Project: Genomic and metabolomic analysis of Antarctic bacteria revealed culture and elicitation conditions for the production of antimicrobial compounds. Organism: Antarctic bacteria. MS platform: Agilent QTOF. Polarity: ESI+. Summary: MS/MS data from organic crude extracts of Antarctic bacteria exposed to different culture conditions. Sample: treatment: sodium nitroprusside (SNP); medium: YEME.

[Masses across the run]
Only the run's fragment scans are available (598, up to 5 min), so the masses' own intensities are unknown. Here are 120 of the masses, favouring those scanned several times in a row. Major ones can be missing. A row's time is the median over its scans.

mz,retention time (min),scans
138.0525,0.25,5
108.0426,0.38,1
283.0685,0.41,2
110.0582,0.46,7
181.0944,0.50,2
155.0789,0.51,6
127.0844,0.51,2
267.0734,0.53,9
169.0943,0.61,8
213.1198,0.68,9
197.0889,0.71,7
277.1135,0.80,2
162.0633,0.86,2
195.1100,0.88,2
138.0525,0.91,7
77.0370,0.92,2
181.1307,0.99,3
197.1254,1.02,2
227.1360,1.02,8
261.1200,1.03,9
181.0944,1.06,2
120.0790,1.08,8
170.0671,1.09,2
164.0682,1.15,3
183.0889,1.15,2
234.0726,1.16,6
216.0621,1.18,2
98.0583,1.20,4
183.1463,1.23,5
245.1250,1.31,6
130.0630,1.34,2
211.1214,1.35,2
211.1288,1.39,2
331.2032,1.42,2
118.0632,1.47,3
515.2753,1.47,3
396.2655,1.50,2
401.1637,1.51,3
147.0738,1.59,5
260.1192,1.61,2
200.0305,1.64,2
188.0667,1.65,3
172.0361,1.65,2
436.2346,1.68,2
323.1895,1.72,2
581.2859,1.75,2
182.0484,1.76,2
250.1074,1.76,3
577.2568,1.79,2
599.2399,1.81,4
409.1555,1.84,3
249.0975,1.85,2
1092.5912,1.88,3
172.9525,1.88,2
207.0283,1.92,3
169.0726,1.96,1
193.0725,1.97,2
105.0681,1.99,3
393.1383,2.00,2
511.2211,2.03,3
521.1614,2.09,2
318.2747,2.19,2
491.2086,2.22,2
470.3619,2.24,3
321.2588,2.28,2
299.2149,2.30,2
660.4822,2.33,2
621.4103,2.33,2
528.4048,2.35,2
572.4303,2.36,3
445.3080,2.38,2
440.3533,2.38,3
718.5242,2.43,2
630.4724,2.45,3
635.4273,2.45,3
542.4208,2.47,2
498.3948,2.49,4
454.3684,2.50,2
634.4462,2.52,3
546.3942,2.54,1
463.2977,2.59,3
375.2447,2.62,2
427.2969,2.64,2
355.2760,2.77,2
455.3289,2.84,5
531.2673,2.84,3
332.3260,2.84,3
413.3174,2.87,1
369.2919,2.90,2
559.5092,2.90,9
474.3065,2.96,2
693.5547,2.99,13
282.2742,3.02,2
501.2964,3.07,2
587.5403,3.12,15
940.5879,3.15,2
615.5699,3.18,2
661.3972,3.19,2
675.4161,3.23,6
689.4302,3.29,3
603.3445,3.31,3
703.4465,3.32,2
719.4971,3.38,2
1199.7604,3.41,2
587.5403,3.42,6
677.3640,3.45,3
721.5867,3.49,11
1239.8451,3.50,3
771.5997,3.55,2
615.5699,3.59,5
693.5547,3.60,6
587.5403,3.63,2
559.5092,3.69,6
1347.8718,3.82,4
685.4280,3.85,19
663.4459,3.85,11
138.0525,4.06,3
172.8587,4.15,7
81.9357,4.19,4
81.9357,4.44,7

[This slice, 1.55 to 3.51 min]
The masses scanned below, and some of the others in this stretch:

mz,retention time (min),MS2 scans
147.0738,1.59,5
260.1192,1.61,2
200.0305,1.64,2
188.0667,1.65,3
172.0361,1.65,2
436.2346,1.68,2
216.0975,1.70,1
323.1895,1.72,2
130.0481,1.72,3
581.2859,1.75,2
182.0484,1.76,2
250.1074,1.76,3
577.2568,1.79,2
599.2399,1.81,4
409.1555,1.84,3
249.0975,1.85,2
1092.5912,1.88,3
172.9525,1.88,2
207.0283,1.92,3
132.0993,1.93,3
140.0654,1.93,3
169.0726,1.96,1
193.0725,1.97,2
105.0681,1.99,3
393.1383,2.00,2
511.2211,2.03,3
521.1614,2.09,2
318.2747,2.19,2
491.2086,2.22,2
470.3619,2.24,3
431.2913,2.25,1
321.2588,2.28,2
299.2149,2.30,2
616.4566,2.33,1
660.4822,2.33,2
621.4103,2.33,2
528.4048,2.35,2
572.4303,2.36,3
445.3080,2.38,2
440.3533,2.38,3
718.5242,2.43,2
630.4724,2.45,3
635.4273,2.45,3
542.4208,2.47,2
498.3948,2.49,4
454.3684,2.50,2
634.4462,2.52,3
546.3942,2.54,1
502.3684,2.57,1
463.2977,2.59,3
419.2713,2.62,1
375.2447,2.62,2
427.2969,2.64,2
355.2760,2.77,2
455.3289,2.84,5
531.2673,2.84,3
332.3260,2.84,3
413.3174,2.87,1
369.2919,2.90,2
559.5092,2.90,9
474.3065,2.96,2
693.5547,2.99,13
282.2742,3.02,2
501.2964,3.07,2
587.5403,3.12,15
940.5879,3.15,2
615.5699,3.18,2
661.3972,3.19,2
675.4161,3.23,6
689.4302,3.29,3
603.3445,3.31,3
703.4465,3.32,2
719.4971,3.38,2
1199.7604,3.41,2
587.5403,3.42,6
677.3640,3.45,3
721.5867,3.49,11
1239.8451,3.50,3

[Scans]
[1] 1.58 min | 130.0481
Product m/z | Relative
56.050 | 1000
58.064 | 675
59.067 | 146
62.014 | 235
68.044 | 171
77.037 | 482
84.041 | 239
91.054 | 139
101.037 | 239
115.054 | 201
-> Composition C5H8NO3+; not identified further. A better scan would help confirm this.

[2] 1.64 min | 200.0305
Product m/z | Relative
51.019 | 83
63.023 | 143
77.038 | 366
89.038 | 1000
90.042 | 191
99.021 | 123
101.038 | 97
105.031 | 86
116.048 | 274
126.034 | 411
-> Tentative composition C9H7NNaO3+.
Peaks: 116.048 = C8H6N+ (loss of CHNaO3); 101.038 = C8H5+ (loss of CH2NNaO3); 89.038 = C7H5+; 77.038 = C6H5+; 63.023 = C5H3+

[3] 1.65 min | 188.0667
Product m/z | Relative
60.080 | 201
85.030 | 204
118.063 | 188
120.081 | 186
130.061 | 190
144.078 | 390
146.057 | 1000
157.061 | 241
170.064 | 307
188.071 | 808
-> Precursor loses C2H2O to 146.057, CO2 to 144.078. Fragments with one fitting formula: 120.081 C8H10N+, 60.080 C3H10N+.

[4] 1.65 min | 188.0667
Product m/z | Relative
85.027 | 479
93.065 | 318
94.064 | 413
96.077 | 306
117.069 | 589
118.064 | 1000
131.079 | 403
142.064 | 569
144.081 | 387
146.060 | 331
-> Not annotated.

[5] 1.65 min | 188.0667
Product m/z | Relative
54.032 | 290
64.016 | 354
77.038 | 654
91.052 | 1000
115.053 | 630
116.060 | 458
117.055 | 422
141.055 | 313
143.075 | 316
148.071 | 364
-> Fragments with one fitting formula: 54.032 C3H4N+.

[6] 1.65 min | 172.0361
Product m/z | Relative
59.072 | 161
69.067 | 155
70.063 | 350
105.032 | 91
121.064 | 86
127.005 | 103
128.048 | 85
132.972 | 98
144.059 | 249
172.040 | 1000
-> Not annotated.

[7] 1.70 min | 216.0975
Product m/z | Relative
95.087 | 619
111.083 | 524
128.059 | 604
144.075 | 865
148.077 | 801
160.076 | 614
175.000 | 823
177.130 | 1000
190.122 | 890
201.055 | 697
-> Fragments with one fitting formula: 144.075 C5H10N3O2+.

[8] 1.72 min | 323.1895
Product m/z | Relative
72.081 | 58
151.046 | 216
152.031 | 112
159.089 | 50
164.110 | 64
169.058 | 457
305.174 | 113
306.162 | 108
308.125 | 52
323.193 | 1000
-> Precursor loses NH3 to 306.162. Fragments with one fitting formula: 72.081 C4H10N+.

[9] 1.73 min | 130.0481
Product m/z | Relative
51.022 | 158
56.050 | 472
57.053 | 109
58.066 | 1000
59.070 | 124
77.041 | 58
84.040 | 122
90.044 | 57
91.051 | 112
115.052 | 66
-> Tentative composition C5H8NO3+. A better scan would help confirm this.
Peaks: 58.066 = C3H8N+ (loss of C2O3); 56.050 = C3H6N+ (loss of C2H2O3); 51.022 = C4H3+ (loss of CH5NO3)

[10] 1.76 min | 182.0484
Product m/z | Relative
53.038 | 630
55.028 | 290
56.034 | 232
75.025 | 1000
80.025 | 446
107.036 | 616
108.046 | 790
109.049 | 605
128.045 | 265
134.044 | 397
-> Composition C6H8N5S+; not identified further. Class: Imidazopyrimidines. A better scan would help confirm this.
Peaks: 134.044 = C5H4N5+ (loss of CH4S); 109.049 = C4H5N4+ (loss of C2H3NS); 107.036 = C4H3N4+ (loss of C2H5NS); 80.025 = C3H2N3+; 55.028 = C2H3N2+

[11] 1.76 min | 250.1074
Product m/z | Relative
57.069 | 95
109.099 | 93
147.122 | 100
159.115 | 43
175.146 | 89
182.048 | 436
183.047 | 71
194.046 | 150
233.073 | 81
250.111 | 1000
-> Precursor loses C4H8 to 194.046. Fragments with one fitting formula: 57.069 C4H9+. Candidate ion formulas, none certain: C10H20NO4S+ 0.15.

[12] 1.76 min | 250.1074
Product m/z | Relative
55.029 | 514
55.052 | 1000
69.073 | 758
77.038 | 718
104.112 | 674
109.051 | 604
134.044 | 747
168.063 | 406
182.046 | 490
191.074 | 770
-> Precursor loses C5H8 to 182.046. Fragments with one fitting formula: 77.038 C6H5+, 55.029 C2H3N2+.

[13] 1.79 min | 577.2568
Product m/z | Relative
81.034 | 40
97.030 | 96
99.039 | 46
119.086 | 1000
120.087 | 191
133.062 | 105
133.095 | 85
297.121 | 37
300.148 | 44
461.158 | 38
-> Fragments with one fitting formula: 133.095 C5H13N2O2+, 119.086 C9H11+.

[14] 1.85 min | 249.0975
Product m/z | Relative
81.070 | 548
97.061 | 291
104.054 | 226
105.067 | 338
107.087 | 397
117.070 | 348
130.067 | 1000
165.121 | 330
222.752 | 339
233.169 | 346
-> Fragments with one fitting formula: 117.070 C9H9+, 81.070 C6H9+.

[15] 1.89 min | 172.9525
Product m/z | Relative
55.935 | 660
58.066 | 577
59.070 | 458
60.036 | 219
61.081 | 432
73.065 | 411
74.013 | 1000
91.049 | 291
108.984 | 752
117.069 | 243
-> No annotation.

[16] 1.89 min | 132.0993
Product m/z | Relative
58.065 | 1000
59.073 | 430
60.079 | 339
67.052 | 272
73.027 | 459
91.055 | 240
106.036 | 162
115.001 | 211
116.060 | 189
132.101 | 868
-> Fragments with one fitting formula: 73.027 C3H5O2+, 60.079 C3H10N+, 58.065 C3H8N+.

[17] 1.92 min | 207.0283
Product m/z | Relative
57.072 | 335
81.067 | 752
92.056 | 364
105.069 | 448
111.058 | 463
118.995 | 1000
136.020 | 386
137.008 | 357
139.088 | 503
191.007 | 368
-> No annotation.

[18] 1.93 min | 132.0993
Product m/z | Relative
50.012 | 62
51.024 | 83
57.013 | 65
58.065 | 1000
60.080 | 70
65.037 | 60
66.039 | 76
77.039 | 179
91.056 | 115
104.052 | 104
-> Fragments with one fitting formula: 60.080 C3H10N+, 58.065 C3H8N+.

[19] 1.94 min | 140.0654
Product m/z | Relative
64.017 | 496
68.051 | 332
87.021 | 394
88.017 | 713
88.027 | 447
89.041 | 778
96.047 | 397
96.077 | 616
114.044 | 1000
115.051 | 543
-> No annotation.

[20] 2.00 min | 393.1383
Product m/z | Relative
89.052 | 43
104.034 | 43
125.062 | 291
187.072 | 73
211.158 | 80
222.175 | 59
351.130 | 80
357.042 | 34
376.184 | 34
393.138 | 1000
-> Precursor loses C2H2O to 351.130. Fragments with one fitting formula: 104.034 C3H6NO3+.

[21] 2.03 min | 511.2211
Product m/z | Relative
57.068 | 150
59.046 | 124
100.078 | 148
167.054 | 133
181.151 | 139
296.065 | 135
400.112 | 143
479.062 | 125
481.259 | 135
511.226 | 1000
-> Fragments with one fitting formula: 57.068 C4H9+.

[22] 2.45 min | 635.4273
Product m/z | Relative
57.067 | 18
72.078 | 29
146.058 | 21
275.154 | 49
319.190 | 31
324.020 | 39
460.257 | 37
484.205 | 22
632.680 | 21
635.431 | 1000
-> Tentative composition C31H64NaO11+. Another ion of the same compound would help confirm this.

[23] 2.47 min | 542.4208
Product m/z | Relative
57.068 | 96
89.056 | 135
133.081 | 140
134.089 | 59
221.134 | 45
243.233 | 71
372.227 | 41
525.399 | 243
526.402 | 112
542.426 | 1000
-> Composition C27H60NO9+; not identified further. A better scan would help confirm this.

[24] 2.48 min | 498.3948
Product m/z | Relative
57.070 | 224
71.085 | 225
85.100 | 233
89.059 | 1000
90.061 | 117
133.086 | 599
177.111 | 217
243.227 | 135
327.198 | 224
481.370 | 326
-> [M+NH4]+ of C25H52O8; a weak lead is CCCCCCCCCCCOCCOCCOCCOCCOCCOCCOCCO or something close to it. Class: Organooxygen compounds.
Peaks: 481.370 = C25H53O8+ (loss of NH3); 327.198 = C14H31O8+; 177.111 = C8H17O4+; 133.086 = C6H13O3+; 89.059 = C4H9O2+; 85.100 = C6H13+; 71.085 = C5H11+; 57.070 = C4H9+

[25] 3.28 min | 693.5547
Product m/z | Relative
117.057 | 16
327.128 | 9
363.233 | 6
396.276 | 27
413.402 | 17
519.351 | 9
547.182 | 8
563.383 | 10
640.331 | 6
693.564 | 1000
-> Tentative composition C40H78NaO7+. A better scan would help confirm this.

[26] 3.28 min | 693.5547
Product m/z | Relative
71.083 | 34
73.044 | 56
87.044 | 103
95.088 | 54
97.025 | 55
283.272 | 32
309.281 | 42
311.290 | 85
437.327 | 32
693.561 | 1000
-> Tentative composition C40H78NaO7+. A better scan would help confirm this.

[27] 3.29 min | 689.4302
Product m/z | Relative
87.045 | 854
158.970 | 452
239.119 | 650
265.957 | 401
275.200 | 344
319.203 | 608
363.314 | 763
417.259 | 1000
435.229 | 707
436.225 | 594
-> Fragments with one fitting formula: 87.045 C4H7O2+.

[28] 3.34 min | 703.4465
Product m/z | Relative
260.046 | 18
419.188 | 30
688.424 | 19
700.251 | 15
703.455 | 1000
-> Tentative composition C42H64NaO7+. A better scan would help confirm this.

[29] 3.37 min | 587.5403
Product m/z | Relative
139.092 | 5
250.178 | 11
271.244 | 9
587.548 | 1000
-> Composition C36H72N2NaO2+; not identified further. Another ion of the same compound would help confirm this.

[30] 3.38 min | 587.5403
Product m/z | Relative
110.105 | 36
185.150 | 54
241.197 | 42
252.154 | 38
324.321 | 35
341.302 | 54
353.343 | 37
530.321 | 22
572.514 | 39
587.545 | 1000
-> Composition C36H72N2NaO2+; not identified further. Another ion of the same compound would help confirm this.

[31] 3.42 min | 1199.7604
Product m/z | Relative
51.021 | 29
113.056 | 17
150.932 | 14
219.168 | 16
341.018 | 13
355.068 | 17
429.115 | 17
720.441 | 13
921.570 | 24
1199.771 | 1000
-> Likely Antioxidant 1010, CC(C)(C)c1cc(CCC(=O)OCC(COC(=O)CCc2cc(C(C)(C)C)c(O)c(C(C)(C)C)c2)(COC(=O)CCc2cc(C(C)(C)C)c(O)c(C(C)(C)C)c2)COC(=O)CCc2cc(C(C)(C)C)c(O)c(C(C)(C)C)c2)cc(C(C)(C)C)c1O (C73H108O12, [M+Na]+). A better scan would help confirm this.
Peaks: 1199.771 = C73H108NaO12+ precursor; 355.068 = C15H15O10+; 113.056 = C4H10NaO2+
Chance of each structure for C73H108O12 [M+Na]+: 86% Antioxidant 1010, CC(C)(C)c1cc(CCC(=O)OCC(COC(=O)CCc2cc(C(C)(C)C)c(O)c(C(C)(C)C)c2)(COC(=O)CCc2cc(C(C)(C)C)c(O)c(C(C)(C)C)c2)COC(=O)CCc2cc(C(C)(C)C)c(O)c(C(C)(C)C)c2)cc(C(C)(C)C)c1O; 14% none of these

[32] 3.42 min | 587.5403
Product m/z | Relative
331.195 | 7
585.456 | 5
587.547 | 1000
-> Tentative composition C36H72N2NaO2+. Another ion of the same compound would help confirm this.

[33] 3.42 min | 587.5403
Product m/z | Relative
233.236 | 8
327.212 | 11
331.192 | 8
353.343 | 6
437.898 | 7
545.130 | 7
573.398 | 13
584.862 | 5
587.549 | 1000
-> Tentative composition C36H72N2NaO2+. Another ion of the same compound would help confirm this.

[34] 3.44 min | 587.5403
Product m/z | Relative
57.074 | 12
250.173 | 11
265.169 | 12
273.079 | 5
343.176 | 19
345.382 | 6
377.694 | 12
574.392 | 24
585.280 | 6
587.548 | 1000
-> Composition C36H72N2NaO2+; not identified further. Another ion of the same compound would help confirm this.

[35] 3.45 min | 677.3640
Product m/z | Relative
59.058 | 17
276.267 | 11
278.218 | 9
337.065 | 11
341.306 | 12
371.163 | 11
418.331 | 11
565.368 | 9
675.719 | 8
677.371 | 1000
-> Tentative composition C41H49N4O5+. A better scan would help confirm this.
Peaks: 677.371 = C41H49N4O5+ precursor; 565.368 = C39H49O3+; 371.163 = C25H23O3+; 276.267 = C19H34N+

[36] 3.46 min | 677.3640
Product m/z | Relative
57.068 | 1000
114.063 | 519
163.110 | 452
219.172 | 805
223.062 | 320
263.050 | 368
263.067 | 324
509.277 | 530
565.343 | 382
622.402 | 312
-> Tentative composition C41H49N4O5+. A better scan would help confirm this.
Peaks: 565.343 = C37H45N2O3+; 223.062 = C12H7N4O+; 57.068 = C4H9+

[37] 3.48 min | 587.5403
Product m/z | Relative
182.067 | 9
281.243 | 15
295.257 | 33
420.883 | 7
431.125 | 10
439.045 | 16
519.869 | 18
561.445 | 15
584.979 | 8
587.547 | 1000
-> Tentative composition C36H72N2NaO2+. Another ion of the same compound would help confirm this.

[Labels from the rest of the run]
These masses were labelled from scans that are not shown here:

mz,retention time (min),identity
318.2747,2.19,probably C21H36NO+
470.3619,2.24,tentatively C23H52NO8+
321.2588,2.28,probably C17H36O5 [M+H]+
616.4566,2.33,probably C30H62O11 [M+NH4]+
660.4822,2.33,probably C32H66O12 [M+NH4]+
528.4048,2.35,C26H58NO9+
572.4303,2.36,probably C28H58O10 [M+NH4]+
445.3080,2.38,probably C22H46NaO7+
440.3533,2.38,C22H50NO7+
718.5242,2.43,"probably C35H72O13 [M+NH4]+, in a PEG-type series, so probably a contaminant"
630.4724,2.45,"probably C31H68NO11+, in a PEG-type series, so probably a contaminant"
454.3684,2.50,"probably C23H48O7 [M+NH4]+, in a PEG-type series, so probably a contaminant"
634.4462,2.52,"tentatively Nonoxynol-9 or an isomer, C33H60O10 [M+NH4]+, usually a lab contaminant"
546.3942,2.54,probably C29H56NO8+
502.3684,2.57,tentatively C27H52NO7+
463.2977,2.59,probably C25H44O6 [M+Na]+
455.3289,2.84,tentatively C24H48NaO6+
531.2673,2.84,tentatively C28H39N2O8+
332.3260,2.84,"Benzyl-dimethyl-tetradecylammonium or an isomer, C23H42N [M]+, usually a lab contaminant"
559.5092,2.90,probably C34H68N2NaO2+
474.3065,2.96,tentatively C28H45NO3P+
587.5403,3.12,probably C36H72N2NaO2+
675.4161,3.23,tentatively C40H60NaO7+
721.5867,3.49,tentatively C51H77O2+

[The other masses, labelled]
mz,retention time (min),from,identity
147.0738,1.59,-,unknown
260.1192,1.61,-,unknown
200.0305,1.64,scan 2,tentatively C9H7NNaO3+
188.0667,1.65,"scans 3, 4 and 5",unknown
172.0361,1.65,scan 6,unknown
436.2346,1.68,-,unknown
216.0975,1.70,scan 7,unknown
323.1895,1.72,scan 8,unknown
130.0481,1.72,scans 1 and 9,probably C5H8NO3+
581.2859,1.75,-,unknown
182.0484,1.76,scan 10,probably C6H8N5S+
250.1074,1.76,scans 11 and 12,unknown
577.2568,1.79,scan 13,unknown
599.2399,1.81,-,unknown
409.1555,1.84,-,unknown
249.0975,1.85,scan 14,unknown
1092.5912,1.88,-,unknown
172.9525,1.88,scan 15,unknown
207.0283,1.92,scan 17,unknown
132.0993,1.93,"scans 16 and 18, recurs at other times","unknown (perhaps background, or a peak's tail)"
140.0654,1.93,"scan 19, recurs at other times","unknown (perhaps background, or a peak's tail)"
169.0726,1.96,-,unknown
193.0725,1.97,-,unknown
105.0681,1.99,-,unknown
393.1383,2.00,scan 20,unknown
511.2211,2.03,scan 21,unknown
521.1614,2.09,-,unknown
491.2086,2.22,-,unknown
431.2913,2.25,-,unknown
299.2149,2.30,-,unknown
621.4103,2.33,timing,probably [M+Na]+ of the molecule that gives 616.4566 (C30H62O11)
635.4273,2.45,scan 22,tentatively C31H64NaO11+
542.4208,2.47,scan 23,"probably C27H60NO9+, in a PEG-type series, so probably a contaminant"
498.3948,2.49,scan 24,"tentatively CCCCCCCCCCCOCCOCCOCCOCCOCCOCCOCCO or an isomer, C25H52O8 [M+NH4]+, usually a lab contaminant"
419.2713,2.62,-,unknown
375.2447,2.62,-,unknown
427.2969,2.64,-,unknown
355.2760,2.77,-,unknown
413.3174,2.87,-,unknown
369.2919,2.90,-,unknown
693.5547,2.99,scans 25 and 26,tentatively C40H78NaO7+
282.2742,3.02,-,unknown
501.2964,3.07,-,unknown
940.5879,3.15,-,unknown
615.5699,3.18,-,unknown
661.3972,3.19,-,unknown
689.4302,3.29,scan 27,unknown
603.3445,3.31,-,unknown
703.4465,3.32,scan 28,tentatively C42H64NaO7+
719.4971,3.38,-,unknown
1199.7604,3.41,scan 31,"likely Antioxidant 1010, C73H108O12 [M+Na]+, usually a lab contaminant"
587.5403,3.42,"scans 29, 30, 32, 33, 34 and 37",probably C36H72N2NaO2+
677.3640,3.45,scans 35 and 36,tentatively C41H49N4O5+
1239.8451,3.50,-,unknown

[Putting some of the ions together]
- At 2.33 min, 2 masses probably come from one molecule, C30H62O11: 616.4566 [M+NH4]+ and 621.4103 [M+Na]+.